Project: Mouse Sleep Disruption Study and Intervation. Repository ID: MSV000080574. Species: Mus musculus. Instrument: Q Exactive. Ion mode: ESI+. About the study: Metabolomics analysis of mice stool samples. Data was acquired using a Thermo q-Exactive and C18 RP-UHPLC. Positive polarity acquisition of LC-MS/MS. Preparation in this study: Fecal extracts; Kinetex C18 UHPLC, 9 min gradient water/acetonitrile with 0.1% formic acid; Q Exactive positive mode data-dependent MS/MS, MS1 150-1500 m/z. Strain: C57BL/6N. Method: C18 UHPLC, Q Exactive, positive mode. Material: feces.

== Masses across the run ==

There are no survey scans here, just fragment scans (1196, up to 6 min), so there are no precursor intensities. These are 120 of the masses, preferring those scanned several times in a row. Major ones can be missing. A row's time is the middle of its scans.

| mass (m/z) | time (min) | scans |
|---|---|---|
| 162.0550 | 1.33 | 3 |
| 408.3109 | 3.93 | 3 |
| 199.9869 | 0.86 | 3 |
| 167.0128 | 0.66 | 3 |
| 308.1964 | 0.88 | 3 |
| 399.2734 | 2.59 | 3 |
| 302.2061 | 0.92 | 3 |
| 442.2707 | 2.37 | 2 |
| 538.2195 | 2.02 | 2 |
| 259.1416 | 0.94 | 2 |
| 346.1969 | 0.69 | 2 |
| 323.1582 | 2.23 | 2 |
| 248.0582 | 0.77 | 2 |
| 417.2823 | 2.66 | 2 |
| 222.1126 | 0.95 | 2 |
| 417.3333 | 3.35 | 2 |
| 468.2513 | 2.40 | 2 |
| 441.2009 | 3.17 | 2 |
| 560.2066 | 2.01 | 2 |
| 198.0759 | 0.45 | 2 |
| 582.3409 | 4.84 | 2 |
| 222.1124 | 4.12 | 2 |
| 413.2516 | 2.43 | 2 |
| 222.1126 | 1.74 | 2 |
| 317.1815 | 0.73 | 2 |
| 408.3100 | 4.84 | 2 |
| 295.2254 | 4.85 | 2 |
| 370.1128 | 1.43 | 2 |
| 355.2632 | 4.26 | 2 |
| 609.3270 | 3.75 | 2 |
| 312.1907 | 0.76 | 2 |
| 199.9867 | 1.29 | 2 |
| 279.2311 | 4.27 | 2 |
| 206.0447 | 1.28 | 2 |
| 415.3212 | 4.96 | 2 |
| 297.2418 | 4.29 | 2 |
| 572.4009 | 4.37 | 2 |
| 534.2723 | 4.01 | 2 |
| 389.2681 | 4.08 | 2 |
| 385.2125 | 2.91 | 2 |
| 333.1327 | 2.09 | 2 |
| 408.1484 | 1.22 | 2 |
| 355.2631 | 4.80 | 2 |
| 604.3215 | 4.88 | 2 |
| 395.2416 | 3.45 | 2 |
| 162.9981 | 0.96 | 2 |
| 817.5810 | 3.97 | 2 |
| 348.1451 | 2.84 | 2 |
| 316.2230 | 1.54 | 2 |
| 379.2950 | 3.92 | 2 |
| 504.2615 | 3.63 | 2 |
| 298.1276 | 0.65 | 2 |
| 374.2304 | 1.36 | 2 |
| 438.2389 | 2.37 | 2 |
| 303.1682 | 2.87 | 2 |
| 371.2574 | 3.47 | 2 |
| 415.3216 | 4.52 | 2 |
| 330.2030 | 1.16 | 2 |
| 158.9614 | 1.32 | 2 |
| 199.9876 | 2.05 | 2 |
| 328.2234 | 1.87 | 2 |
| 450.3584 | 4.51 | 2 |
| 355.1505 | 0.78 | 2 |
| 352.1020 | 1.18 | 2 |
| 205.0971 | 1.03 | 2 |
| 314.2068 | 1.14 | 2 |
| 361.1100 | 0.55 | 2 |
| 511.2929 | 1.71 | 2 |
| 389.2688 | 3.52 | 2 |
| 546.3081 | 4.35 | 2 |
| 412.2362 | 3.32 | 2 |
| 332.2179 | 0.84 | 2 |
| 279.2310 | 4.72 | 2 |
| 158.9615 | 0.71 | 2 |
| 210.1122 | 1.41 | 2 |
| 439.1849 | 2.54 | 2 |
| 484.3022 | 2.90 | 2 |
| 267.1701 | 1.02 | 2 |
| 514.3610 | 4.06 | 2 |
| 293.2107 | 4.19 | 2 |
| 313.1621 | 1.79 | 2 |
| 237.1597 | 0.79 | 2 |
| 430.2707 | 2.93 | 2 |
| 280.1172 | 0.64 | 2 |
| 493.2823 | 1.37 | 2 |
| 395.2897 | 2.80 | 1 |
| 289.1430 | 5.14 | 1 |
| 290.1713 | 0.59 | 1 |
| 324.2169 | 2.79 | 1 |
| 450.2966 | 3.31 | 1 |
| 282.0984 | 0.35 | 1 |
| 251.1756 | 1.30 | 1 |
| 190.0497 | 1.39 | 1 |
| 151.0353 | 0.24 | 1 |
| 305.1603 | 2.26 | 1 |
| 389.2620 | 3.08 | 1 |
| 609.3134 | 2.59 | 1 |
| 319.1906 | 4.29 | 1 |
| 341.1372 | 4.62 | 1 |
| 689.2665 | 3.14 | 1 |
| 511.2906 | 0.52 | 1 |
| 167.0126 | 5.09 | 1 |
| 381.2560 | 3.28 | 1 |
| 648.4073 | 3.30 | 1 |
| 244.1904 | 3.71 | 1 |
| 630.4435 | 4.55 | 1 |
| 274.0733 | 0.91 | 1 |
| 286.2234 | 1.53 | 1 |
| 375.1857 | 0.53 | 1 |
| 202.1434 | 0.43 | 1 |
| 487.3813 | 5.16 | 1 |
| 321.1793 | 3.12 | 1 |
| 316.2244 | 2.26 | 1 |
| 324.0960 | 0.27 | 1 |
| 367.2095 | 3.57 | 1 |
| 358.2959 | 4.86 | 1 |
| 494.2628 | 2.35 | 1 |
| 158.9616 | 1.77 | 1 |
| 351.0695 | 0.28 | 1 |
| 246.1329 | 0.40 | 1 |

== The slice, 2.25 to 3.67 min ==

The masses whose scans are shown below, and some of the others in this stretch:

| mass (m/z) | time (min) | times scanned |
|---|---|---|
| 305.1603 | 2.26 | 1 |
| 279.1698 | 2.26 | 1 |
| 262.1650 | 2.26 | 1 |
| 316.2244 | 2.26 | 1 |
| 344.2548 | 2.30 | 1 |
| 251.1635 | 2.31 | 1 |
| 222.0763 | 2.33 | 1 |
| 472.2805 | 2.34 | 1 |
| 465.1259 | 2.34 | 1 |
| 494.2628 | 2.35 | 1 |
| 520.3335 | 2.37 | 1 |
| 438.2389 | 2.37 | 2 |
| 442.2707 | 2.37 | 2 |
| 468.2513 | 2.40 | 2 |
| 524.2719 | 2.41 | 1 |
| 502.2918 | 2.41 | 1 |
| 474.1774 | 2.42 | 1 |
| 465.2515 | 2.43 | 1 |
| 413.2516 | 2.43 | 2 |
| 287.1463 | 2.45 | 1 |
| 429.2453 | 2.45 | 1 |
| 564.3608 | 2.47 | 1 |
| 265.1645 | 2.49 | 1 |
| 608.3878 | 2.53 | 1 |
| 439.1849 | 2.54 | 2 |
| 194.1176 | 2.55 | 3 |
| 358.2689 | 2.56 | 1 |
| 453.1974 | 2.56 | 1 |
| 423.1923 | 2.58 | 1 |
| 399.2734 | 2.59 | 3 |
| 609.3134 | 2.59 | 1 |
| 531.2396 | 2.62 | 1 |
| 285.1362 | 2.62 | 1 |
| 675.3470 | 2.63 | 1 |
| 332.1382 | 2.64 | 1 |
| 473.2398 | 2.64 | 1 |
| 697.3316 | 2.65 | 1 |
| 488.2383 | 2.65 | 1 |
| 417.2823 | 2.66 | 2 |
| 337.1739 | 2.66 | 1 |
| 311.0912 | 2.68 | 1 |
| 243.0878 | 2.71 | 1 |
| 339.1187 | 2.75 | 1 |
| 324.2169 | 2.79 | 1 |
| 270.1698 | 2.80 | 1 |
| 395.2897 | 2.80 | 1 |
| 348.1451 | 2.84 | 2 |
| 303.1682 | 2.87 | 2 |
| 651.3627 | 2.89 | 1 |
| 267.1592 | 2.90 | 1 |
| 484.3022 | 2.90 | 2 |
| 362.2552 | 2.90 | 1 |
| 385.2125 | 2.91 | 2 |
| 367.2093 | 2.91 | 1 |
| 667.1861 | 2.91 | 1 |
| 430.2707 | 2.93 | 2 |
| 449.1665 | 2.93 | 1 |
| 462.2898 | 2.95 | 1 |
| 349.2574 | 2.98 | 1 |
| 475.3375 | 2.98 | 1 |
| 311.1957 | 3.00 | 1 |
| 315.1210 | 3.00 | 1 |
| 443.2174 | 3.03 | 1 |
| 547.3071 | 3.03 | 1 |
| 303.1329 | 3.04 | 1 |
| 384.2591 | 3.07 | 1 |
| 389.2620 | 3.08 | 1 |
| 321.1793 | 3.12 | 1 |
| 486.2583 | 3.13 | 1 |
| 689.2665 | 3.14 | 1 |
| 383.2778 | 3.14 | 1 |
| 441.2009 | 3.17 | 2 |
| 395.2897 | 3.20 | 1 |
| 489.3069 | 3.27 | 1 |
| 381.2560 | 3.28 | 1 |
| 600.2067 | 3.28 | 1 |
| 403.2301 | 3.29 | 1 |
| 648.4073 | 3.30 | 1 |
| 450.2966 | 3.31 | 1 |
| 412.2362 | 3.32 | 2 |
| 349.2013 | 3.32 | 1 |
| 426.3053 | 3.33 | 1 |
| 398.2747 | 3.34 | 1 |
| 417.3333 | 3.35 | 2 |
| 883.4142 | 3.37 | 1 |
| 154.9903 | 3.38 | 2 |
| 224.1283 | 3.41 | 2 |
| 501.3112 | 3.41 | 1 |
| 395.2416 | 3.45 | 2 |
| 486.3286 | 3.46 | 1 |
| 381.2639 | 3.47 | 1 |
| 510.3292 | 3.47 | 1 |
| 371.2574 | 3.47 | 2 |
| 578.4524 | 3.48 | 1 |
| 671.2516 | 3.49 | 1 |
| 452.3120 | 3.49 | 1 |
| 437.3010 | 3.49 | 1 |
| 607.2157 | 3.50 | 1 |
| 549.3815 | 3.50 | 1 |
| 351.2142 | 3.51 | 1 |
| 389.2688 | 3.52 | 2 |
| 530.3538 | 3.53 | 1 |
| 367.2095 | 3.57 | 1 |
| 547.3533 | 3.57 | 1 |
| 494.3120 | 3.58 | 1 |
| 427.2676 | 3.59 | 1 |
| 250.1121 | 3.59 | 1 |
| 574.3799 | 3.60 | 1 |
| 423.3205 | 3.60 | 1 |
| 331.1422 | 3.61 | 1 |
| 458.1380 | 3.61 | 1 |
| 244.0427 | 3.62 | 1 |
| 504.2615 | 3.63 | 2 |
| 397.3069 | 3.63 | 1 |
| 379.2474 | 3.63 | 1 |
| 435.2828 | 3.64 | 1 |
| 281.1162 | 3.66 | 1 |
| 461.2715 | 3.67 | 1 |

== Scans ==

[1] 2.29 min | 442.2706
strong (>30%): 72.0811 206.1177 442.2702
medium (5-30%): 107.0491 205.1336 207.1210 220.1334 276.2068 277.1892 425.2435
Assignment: Likely formula C25H35N3O4 ([M+H]+, ion C25H36N3O4+). Likely class: Phenols.
Annotated peaks: 442.2702 C25H36N3O4+ (precursor) | 425.2435 C25H33N2O4+ | 277.1892 C16H25N2O2+ | 276.2068 C16H26N3O+ | 220.1334 C13H18NO2+ | 206.1177 C12H16NO2+ | 205.1336 C12H17N2O+ | 107.0491 C7H7O+ | 72.0811 C4H10N+
Structure candidates for C25H35N3O4 [M+H]+, most likely first: NCCCCN(CCCNC(=O)CCc1ccc(O)cc1)C(=O)CCc1ccc(O)cc1 (in silico) 17% | O=C(CCc1ccc(O)cc1)NCCCCNCCCNC(=O)CCc1ccc(O)cc1 (in silico) 3% | something else 80%

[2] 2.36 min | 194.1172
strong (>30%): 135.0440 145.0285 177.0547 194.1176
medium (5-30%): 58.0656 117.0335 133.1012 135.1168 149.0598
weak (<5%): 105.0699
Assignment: Tentative composition C11H16NO2+.

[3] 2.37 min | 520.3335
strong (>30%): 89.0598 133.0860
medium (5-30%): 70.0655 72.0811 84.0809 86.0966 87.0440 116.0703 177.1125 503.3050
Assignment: The ion is C22H50NO12+. Likely class: Organooxygen compounds.
Annotated peaks: 503.3050 C22H47O12+ | 177.1125 C8H17O4+ | 133.0860 C6H13O3+ | 89.0598 C4H9O2+ | 87.0440 C4H7O2+

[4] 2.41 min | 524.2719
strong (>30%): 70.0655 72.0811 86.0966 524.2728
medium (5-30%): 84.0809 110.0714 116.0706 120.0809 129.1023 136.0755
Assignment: Likely formula C27H39N3O6 ([M+Na]+, ion C27H39N3NaO6+). This ion alone may not settle the call.
Annotated peaks: 524.2728 C27H39N3NaO6+ (precursor) | 136.0755 C8H10NO+ | 129.1023 C6H13N2O+ | 120.0809 C8H10N+ | 116.0706 C5H10NO2+ | 110.0714 C5H8N3+ | 86.0966 C5H12N+ | 84.0809 C5H10N+ | 72.0811 C4H10N+ | 70.0655 C4H8N+

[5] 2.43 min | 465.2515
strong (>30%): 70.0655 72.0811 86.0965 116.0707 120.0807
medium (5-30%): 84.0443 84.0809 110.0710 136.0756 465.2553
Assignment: Low-mass fragments fit 120.0807 C8H10N+, 116.0707 C5H10NO2+, 86.0965 C5H12N+, 84.0809 C5H10N+, 84.0443 C4H6NO+, 72.0811 C4H10N+, 70.0655 C4H8N+. Often a marker: 120.0807 (phenylalanine immonium), 86.0965 (leucine or isoleucine immonium), 84.0809 (lysine or pipecolate immonium); isomers are possible. No formula scored well. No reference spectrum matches.

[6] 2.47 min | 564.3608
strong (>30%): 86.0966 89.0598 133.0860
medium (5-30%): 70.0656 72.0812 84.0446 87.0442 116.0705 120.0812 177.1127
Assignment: The ion is C24H54NO13+.
Annotated peaks: 177.1127 C8H17O4+ | 133.0860 C6H13O3+ | 89.0598 C4H9O2+ | 87.0442 C4H7O2+

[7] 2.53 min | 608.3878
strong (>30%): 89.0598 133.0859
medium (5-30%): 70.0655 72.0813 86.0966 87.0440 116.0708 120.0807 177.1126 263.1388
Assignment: The ion is C26H58NO14+.
Annotated peaks: 177.1126 C8H17O4+ | 133.0859 C6H13O3+ | 89.0598 C4H9O2+ | 87.0440 C4H7O2+

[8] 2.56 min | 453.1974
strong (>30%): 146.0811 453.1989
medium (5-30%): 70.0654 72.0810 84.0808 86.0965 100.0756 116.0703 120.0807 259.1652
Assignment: Likely formula C23H30N2O6 ([M+Na]+, ion C23H30N2NaO6+). This ion alone may not settle the call.
Annotated peaks: 453.1989 C23H30N2NaO6+ (precursor) | 146.0811 C6H12NO3+ | 120.0807 C8H10N+ | 116.0703 C5H10NO2+ | 100.0756 C5H10NO+ | 86.0965 C5H12N+ | 84.0808 C5H10N+ | 72.0810 C4H10N+ | 70.0654 C4H8N+

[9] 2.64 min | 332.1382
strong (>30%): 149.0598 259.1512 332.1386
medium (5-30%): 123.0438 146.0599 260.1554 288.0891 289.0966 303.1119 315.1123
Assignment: Precursor loses NH3 to 315.1123. No formula scored well. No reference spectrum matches.

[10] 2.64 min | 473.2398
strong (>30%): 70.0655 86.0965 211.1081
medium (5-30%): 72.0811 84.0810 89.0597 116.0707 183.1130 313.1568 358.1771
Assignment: Likely formula C24H32N4O6 ([M+H]+, ion C24H33N4O6+).
Annotated peaks: 358.1771 C19H24N3O4+ | 211.1081 C10H15N2O3+ | 183.1130 C9H15N2O2+ | 116.0707 C5H10NO2+ | 86.0965 C5H12N+ | 84.0810 C5H10N+ | 72.0811 C4H10N+ | 70.0655 C4H8N+

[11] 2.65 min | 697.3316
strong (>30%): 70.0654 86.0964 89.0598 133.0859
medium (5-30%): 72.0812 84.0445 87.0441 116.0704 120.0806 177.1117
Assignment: Low-mass fragments fit 120.0806 C8H10N+, 116.0704 C5H10NO2+, 89.0598 C4H9O2+, 87.0441 C4H7O2+, 86.0964 C5H12N+, 84.0445 C4H6NO+, 72.0812 C4H10N+, 70.0654 C4H8N+. Often a marker: 89.0598 (polyethylene glycol unit), 86.0964 (leucine or isoleucine immonium), 70.0654 (proline immonium); isomers are possible. No formula scored well. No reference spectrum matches.

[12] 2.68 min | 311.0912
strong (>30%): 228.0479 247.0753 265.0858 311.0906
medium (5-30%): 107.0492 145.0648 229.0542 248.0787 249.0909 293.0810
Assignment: The ion is C18H15O5+.
Annotated peaks: 311.0906 C18H15O5+ (precursor) | 293.0810 C18H13O4+ | 265.0858 C17H13O3+ | 249.0909 C17H13O2+ | 247.0753 C17H11O2+ | 145.0648 C10H9O+ | 107.0492 C7H7O+

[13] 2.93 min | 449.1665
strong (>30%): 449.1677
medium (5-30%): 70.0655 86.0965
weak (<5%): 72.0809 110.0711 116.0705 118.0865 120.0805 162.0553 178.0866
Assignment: Likely formula C23H26N2O6 ([M+Na]+, ion C23H26N2NaO6+). This ion alone may not settle the call.
Annotated peaks: 449.1677 C23H26N2NaO6+ (precursor) | 178.0866 C10H12NO2+ | 162.0553 C9H8NO2+ | 120.0805 C8H10N+ | 118.0865 C5H12NO2+ | 116.0705 C5H10NO2+ | 86.0965 C5H12N+ | 72.0809 C4H10N+ | 70.0655 C4H8N+

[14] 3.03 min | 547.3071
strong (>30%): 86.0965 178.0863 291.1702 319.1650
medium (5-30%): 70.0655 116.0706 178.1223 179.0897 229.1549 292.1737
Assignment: Likely formula C28H42N4O7 ([M+H]+, ion C28H43N4O7+).
Annotated peaks: 319.1650 C17H23N2O4+ | 291.1702 C16H23N2O3+ | 229.1549 C11H21N2O3+ | 178.1223 C11H16NO+ | 178.0863 C10H12NO2+ | 116.0706 C5H10NO2+ | 86.0965 C5H12N+ | 70.0655 C4H8N+

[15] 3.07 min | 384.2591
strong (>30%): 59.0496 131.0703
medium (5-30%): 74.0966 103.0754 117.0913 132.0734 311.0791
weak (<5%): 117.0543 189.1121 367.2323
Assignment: Likely formula C17H34O8 ([M+NH4]+, ion C17H38NO8+).
Annotated peaks: 367.2323 C17H35O8+ | 189.1121 C9H17O4+ | 131.0703 C6H11O3+ | 117.0913 C6H13O2+ | 117.0543 C5H9O3+ | 103.0754 C5H11O2+ | 59.0496 C3H7O+

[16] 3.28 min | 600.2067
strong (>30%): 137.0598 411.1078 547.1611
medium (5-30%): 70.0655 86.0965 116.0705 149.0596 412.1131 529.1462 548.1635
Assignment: The ion is C30H34NO12+.
Annotated peaks: 547.1611 C30H27O10+ | 529.1462 C30H25O9+ | 411.1078 C22H19O8+ | 149.0596 C9H9O2+ | 137.0598 C8H9O2+

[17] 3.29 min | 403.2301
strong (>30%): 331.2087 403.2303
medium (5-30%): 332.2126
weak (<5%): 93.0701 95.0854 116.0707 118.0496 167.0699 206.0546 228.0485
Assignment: Likely formula C18H36O8 ([M+Na]+, ion C18H36NaO8+).
Annotated peaks: 403.2303 C18H36NaO8+ (precursor) | 331.2087 C15H32NaO6+
Structure candidates for C18H36O8 [M+Na]+, most likely first: CCC(C)COCCOCCOCCOCCOCCOCCC(=O)O 24% | CC(O)COC(C)COC(C)COC(C)COC(C)COCCC(=O)O 23% | CCCCCOCCOCCOCCOCCOCCOCCC(=O)O 4% | something else 49%

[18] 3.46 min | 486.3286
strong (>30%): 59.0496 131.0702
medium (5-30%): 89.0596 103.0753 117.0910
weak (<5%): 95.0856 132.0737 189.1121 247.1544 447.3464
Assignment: Low-mass fragments fit 89.0596 C4H9O2+, 59.0496 C3H7O+. No formula scored well. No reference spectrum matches.

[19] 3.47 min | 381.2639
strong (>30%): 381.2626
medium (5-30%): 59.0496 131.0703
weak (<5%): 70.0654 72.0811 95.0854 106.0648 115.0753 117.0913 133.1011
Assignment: Tentative composition C22H37O5+. A better scan would help confirm this.
Annotated peaks: 381.2626 C22H37O5+ (precursor) | 133.1011 C10H13+ | 131.0703 C6H11O3+ | 117.0913 C6H13O2+ | 115.0753 C6H11O2+ | 95.0854 C7H11+ | 59.0496 C3H7O+

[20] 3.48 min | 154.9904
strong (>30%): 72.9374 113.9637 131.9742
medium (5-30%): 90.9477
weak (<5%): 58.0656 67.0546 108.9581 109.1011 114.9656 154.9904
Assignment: Reads as inorganic or metal-containing ion.

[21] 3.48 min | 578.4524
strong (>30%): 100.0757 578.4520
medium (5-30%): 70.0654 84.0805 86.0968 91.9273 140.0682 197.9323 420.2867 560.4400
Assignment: Tentative composition C33H60N3O5+.
Annotated peaks: 578.4520 C33H60N3O5+ (precursor) | 560.4400 C33H58N3O4+ | 420.2867 C23H38N3O4+ | 100.0757 C5H10NO+ | 86.0968 C5H12N+ | 84.0805 C5H10N+ | 70.0654 C4H8N+
Structure candidates for C33H59N3O5 [M+H]+, most likely first: CC(=O)NCCCCNCCCNC(=O)CCC(C)C1CCC2C3C(O)C(O)C4CC(O)CCC4(C)C3CCC12C 19% | N-acetyl-spermidine-CA, CC(=O)NCCCCNCCCNC(=O)CCC(C)C1CCC2C3C(O)CC4CC(O)CCC4(C)C3CC(O)C12C 6% | something else 75%

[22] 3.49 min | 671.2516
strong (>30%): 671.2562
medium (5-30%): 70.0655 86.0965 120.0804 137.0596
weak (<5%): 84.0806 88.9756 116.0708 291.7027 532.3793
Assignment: Tentative composition C35H40N2NaO10+. This ion alone may not settle the call.
Annotated peaks: 671.2562 C35H40N2NaO10+ (precursor) | 137.0596 C8H9O2+ | 120.0804 C8H10N+ | 116.0708 C5H10NO2+ | 86.0965 C5H12N+ | 84.0806 C5H10N+ | 70.0655 C4H8N+

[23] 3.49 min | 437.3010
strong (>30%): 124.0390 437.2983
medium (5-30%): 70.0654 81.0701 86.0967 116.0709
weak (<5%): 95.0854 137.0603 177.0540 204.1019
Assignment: Low-mass fragments fit 116.0709 C5H10NO2+, 95.0854 C7H11+, 86.0967 C5H12N+, 81.0701 C6H9+, 70.0654 C4H8N+. Often a marker: 70.0654 (proline immonium); isomers are possible. No formula scored well. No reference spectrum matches.

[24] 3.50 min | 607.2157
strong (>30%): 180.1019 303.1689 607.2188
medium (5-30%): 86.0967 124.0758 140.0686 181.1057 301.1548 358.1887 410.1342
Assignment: Low-mass fragments fit 86.0967 C5H12N+. No formula scored well. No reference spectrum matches.

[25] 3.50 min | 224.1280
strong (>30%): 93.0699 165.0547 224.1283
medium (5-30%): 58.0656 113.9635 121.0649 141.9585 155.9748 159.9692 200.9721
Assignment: Tentative composition C12H18NO3+.
Annotated peaks: 224.1283 C12H18NO3+ (precursor) | 165.0547 C9H9O3+ | 121.0649 C8H9O+ | 93.0699 C7H9+ | 58.0656 C3H8N+

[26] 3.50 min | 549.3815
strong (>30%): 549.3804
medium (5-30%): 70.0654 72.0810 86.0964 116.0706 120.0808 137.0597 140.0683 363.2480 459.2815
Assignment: Low-mass fragments fit 120.0808 C8H10N+, 116.0706 C5H10NO2+, 86.0964 C5H12N+, 72.0810 C4H10N+, 70.0654 C4H8N+. Often a marker: 120.0808 (phenylalanine immonium), 86.0964 (leucine or isoleucine immonium), 70.0654 (proline immonium); isomers are possible. No formula scored well. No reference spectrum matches.

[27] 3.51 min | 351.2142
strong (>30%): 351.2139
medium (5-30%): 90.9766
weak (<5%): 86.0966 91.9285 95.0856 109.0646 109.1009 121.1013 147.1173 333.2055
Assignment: Precursor loses H2O to 333.2055. Low-mass fragments fit 147.1173 C11H15+, 121.1013 C9H13+, 109.1009 C8H13+, 95.0856 C7H11+, 86.0966 C5H12N+. Often a marker: 86.0966 (leucine or isoleucine immonium); isomers are possible. No formula scored well. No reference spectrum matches.

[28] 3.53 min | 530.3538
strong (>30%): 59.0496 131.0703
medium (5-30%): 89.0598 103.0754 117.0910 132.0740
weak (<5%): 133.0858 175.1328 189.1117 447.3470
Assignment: Tentative composition C24H52NO11+.
Annotated peaks: 189.1117 C9H17O4+ | 133.0858 C6H13O3+ | 131.0703 C6H11O3+ | 117.0910 C6H13O2+ | 103.0754 C5H11O2+ | 89.0598 C4H9O2+ | 59.0496 C3H7O+

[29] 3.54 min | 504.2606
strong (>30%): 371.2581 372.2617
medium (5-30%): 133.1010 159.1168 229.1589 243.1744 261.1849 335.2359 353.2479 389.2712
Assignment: The ion is C24H42NO8S+.

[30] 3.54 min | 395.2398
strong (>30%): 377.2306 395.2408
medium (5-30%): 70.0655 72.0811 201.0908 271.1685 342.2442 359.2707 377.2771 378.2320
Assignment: Precursor loses H2O to 377.2306. Low-mass fragments fit 72.0811 C4H10N+, 70.0655 C4H8N+. Often a marker: 70.0655 (proline immonium); isomers are possible. No formula scored well. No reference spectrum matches.

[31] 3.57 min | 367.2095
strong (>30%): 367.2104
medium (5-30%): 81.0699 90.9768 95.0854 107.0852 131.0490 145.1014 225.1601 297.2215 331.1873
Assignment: The ion is C18H32NaO6+. This ion alone may not settle the call.
Annotated peaks: 367.2104 C18H32NaO6+ (precursor) | 145.1014 C11H13+ | 131.0490 C9H7O+ | 107.0852 C8H11+ | 95.0854 C7H11+ | 81.0699 C6H9+

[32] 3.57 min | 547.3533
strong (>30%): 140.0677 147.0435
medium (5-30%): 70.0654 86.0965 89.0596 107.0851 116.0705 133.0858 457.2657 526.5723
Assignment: Low-mass fragments fit 116.0705 C5H10NO2+, 107.0851 C8H11+, 89.0596 C4H9O2+, 86.0965 C5H12N+, 70.0654 C4H8N+. Often a marker: 89.0596 (polyethylene glycol unit), 86.0965 (leucine or isoleucine immonium), 70.0654 (proline immonium); isomers are possible. No formula scored well. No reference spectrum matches.

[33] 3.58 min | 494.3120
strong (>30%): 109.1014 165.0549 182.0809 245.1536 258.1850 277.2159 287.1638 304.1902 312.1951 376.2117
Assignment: Likely formula C27H43NO7 ([M+H]+, ion C27H44NO7+).
Annotated peaks: 376.2117 C21H30NO5+ | 312.1951 C17H28O5+• | 304.1902 C18H26NO3+ | 287.1638 C18H23O3+ | 277.2159 C18H29O2+ | 258.1850 C17H24NO+ | 245.1536 C16H21O2+ | 182.0809 C9H12NO3+ | 165.0549 C9H9O3+ | 109.1014 C8H13+

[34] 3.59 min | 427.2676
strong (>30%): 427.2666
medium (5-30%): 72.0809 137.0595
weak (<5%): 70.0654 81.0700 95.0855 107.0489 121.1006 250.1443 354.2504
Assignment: Low-mass fragments fit 121.1006 C9H13+, 95.0855 C7H11+, 81.0700 C6H9+, 72.0809 C4H10N+, 70.0654 C4H8N+. Often a marker: 70.0654 (proline immonium); isomers are possible. No formula scored well. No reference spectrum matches.

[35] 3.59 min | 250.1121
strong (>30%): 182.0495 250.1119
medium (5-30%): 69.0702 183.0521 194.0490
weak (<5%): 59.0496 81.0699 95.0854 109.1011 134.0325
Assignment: Tentatively N-(3-methylbut-2-enyl)-2-methylsulfanyl-7H-purin-6-amine, CSc1nc(NCC=C(C)C)c2[nH]cnc2n1 (C11H15N5S, [M+H]+).
Annotated peaks: 250.1119 C11H16N5S+ (precursor) | 194.0490 C7H8N5S+ | 182.0495 C6H8N5S+ | 69.0702 C5H9+
Structure candidates for C11H15N5S [M+H]+, most likely first: N-(3-methylbut-2-enyl)-2-methylsulfanyl-7H-purin-6-amine, CSc1nc(NCC=C(C)C)c2[nH]cnc2n1 60% | something else 40%

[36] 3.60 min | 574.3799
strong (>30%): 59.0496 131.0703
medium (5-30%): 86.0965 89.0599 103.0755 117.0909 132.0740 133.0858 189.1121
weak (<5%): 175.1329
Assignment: Likely formula C26H52O12 ([M+NH4]+, ion C26H56NO12+).
Annotated peaks: 189.1121 C9H17O4+ | 133.0858 C6H13O3+ | 131.0703 C6H11O3+ | 117.0909 C6H13O2+ | 103.0755 C5H11O2+ | 89.0599 C4H9O2+ | 59.0496 C3H7O+
Structure candidates, most likely first: COCCOCCOCCOCCOCCOCCOCCOCCOCCOCCC(=O)OC(C)(C)C as [M+NH4]+ 11% | COCCOCCOCCOCCOCCOCCNCCOCCOCCOCCOCCOCCOC as [M+H]+ 5% | CCCCOCCOCCOCCOCCOCCOCCOCCOCCOCCOCCC(=O)OC as [M+NH4]+ 5% | something else 79%

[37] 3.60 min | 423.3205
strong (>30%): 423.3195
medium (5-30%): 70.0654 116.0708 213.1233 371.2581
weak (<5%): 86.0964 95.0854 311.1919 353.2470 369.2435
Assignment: Low-mass fragments fit 116.0708 C5H10NO2+, 95.0854 C7H11+, 86.0964 C5H12N+, 70.0654 C4H8N+. Often a marker: 70.0654 (proline immonium); isomers are possible. Candidate ion formulas, none certain: C24H43N2O4+, score 0.17. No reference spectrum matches.

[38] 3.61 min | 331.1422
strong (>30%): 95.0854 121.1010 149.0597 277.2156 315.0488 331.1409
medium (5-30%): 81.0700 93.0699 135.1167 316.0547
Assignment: Tentative composition C19H20N2NaO2+. This ion alone may not settle the call.
Annotated peaks: 331.1409 C19H20N2NaO2+ (precursor) | 149.0597 C9H9O2+ | 135.1167 C10H15+ | 121.1010 C9H13+ | 95.0854 C7H11+ | 93.0699 C7H9+ | 81.0700 C6H9+

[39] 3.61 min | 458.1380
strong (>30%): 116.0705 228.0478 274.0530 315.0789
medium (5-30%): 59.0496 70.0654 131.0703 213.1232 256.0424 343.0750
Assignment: Low-mass fragments fit 116.0705 C5H10NO2+, 70.0654 C4H8N+, 59.0496 C3H7O+. Often a marker: 70.0654 (proline immonium); isomers are possible. Candidate ion formulas, none certain: C22H24N3O6S+, score 0.40. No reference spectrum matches.

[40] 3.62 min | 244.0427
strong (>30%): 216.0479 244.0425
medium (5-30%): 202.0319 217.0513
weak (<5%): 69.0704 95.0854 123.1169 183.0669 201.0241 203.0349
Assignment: Likely formula C13H9NO2S ([M+H]+, ion C13H10NO2S+).
Annotated peaks: 244.0425 C13H10NO2S+ (precursor) | 216.0479 C12H10NOS+ | 202.0319 C11H8NOS+

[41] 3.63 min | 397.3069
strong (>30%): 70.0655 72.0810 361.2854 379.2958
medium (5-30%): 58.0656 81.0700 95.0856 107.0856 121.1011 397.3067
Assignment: Likely formula C22H40N2O4 ([M+H]+, ion C22H41N2O4+).
Annotated peaks: 397.3067 C22H41N2O4+ (precursor) | 379.2958 C22H39N2O3+ | 361.2854 C22H37N2O2+ | 121.1011 C9H13+ | 107.0856 C8H11+ | 95.0856 C7H11+ | 81.0700 C6H9+ | 72.0810 C4H10N+ | 70.0655 C4H8N+ | 58.0656 C3H8N+

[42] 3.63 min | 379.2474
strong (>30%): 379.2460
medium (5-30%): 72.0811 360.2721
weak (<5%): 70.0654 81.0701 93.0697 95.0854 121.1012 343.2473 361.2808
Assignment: Low-mass fragments fit 121.1012 C9H13+, 95.0854 C7H11+, 93.0697 C7H9+, 81.0701 C6H9+, 72.0811 C4H10N+, 70.0654 C4H8N+. Often a marker: 70.0654 (proline immonium); isomers are possible. No formula scored well. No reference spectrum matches.

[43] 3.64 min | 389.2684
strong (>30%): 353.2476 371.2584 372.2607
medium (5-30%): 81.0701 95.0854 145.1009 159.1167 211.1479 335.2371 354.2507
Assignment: Likely formula C24H40O6 ([M+H-2H2O]+, ion C24H37O4+). Likely class: Steroids and steroid derivatives.
Annotated peaks: 371.2584 C24H35O3+ | 353.2476 C24H33O2+ | 335.2371 C24H31O+ | 211.1479 C16H19+ | 159.1167 C12H15+ | 145.1009 C11H13+ | 95.0854 C7H11+ | 81.0701 C6H9+
Structure candidates, most likely first: 3beta,7alpha,12alpha-Trihydroxychol-5-en-24-oic Acid, CC(CCC(=O)O)C1CCC2C3C(O)C=C4CC(O)CCC4(C)C3CC(O)C12C as [M+H-H2O]+ 11% | CC(CCC(=O)O)C1CCC2C3C(O)C(O)C4CC(O)CCC4(C)C3CC(O)C12C as [M+H-2H2O]+ 5% | CC(CCC(=O)O)C1CCC2C3C(=O)C(O)C4CC(O)CCC4(C)C3CCC12C as [M+H-H2O]+ 4% | something else 80%

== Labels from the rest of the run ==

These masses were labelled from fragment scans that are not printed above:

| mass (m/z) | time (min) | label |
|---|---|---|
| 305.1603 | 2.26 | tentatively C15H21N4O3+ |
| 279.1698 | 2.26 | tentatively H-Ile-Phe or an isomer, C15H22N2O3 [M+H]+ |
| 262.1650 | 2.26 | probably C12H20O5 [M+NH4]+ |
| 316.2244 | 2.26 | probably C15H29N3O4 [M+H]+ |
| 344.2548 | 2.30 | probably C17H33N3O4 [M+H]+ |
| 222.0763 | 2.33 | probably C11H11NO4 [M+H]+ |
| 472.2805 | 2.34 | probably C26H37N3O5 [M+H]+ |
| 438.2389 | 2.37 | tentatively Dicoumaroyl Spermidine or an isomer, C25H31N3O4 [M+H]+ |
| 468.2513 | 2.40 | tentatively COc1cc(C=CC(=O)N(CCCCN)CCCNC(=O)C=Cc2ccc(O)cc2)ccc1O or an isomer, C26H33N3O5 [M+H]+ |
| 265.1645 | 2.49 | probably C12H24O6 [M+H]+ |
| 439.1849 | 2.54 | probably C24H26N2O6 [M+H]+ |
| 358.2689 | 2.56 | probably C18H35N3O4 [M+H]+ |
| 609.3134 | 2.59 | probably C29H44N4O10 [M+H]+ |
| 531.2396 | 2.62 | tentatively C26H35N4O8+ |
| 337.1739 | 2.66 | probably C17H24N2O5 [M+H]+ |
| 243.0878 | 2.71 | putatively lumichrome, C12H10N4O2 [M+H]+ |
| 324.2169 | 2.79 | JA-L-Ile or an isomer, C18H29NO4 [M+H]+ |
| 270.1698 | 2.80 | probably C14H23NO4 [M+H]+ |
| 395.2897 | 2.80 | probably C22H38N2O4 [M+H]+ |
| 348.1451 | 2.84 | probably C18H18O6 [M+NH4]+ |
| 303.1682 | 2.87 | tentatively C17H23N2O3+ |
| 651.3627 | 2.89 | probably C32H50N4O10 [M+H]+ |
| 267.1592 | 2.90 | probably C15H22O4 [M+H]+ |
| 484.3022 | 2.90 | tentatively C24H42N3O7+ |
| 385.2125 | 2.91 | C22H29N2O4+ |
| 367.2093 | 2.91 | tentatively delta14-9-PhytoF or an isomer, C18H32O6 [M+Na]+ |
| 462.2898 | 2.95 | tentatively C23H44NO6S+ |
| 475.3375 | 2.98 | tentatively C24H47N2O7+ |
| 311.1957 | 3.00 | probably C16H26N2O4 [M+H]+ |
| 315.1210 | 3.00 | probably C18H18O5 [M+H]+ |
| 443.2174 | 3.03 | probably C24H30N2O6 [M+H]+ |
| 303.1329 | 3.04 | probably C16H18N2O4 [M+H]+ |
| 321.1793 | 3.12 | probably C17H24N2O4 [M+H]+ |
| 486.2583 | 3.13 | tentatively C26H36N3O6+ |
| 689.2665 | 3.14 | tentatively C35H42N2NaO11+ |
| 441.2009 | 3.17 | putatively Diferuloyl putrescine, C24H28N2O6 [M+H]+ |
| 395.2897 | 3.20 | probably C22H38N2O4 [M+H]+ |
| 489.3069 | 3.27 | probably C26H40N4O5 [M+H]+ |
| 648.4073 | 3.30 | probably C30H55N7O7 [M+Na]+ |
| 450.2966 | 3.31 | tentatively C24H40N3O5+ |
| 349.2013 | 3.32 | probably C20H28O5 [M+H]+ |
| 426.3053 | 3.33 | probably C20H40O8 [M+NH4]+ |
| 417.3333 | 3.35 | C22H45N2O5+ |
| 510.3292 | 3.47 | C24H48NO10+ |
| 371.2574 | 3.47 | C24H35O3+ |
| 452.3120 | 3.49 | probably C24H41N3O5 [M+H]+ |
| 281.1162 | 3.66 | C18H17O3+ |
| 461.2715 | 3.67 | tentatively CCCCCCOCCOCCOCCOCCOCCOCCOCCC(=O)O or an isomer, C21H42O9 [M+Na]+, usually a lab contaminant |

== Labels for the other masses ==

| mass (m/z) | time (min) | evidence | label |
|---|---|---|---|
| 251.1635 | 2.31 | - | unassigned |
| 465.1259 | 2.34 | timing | probably [2M+Na]+ of the molecule that gives 222.0763 (C11H11NO4) |
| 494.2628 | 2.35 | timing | probably [M+Na]+ of the molecule that gives 472.2805 (C26H37N3O5) |
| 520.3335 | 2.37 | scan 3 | C22H50NO12+ |
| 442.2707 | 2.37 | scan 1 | probably C25H35N3O4 [M+H]+ |
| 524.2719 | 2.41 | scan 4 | probably C27H39N3O6 [M+Na]+ |
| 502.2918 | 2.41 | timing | probably [M+H]+ of the molecule that gives 524.2719 (C27H39N3O6) |
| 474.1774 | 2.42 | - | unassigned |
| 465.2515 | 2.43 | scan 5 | unassigned |
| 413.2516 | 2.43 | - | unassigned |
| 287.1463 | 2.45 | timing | probably [M+Na]+ of the molecule that gives 265.1645 (C12H24O6) |
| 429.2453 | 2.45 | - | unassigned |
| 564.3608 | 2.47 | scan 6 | C24H54NO13+ |
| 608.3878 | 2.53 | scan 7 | C26H58NO14+ |
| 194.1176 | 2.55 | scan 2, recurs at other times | tentatively C11H16NO2+ (perhaps background, or a peak's tail) |
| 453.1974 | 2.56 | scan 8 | probably C23H30N2O6 [M+Na]+ |
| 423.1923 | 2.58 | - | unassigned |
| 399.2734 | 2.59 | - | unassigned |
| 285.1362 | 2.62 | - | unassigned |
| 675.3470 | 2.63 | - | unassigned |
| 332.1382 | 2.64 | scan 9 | unassigned |
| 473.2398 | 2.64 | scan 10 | probably C24H32N4O6 [M+H]+ |
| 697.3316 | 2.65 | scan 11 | unassigned |
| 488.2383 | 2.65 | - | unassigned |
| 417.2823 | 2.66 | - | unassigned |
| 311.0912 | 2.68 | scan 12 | C18H15O5+ |
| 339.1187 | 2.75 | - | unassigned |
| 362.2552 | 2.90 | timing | probably [M+NH4]+ of the molecule that gives 367.2093 (tentatively delta14-9-PhytoF or an isomer) |
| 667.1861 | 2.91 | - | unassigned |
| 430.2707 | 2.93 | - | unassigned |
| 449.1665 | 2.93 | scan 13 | probably C23H26N2O6 [M+Na]+ |
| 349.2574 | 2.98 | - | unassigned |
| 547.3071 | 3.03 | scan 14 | probably C28H42N4O7 [M+H]+ |
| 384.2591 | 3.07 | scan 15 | probably C17H34O8 [M+NH4]+ |
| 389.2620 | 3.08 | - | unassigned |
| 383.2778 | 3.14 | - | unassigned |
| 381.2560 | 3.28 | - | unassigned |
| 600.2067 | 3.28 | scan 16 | C30H34NO12+ |
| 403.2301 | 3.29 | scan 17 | probably C18H36O8 [M+Na]+ |
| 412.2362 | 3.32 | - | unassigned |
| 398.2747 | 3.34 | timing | probably [M+NH4]+ of the molecule that gives 403.2301 (C18H36O8) |
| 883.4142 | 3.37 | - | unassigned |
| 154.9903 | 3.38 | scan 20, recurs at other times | probably an inorganic or metal-containing ion (perhaps background, or a peak's tail) |
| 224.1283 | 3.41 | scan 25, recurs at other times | tentatively C12H18NO3+ (perhaps background, or a peak's tail) |
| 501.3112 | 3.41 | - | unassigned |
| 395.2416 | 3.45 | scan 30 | unassigned |
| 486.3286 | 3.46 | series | probably an ethoxylated polymer, in a series with steps of C2H4O |
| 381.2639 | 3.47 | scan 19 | tentatively C22H37O5+ |
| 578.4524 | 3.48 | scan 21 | tentatively C33H60N3O5+ |
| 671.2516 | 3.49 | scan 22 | tentatively C35H40N2NaO10+ |
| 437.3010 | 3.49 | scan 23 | unassigned |
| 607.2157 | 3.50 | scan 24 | unassigned |
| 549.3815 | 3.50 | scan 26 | unassigned |
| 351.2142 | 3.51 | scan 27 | unassigned |
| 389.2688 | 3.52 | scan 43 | probably C24H40O6 [M+H-2H2O]+ |
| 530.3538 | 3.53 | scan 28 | tentatively C24H52NO11+, in a PEG-type series, so probably a contaminant |
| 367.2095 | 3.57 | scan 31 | probably C18H32NaO6+ |
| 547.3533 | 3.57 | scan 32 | unassigned |
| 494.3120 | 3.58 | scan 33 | probably C27H43NO7 [M+H]+ |
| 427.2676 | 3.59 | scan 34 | unassigned |
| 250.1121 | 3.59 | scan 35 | tentatively N-(3-methylbut-2-enyl)-2-methylsulfanyl-7H-purin-6-amine, C11H15N5S [M+H]+ |
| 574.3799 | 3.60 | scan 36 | probably C26H52O12 [M+NH4]+, in a PEG-type series, so probably a contaminant |
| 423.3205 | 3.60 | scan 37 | unassigned |
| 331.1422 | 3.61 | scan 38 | tentatively C19H20N2NaO2+ |
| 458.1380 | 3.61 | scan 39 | unassigned |
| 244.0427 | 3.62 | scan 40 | probably C13H9NO2S [M+H]+ |
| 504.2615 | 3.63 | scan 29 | probably C24H42NO8S+ |
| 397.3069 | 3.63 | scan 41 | probably C22H40N2O4 [M+H]+ |
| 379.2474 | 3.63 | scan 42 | unassigned |
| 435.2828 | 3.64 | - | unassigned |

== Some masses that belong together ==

- At 2.33 min, 2 masses probably come from one molecule, C11H11NO4: 222.0763 [M+H]+ and 465.1259 [2M+Na]+.
- At 2.34 min, 2 masses probably come from one molecule, C26H37N3O5: 472.2805 [M+H]+ and 494.2628 [M+Na]+.
- At 2.41 min, 2 masses probably come from one molecule, C27H39N3O6: 524.2719 [M+Na]+ and 502.2918 [M+H]+.
- At 2.49 min, 2 masses probably come from one molecule, C12H24O6: 265.1645 [M+H]+ and 287.1463 [M+Na]+.
- At 2.91 min, 2 masses probably come from one molecule, tentatively delta14-9-PhytoF or an isomer (C18H32O6): 367.2093 [M+Na]+ and 362.2552 [M+NH4]+.
- At 3.29 min, 2 masses probably come from one molecule, C18H36O8: 403.2301 [M+Na]+ and 398.2747 [M+NH4]+.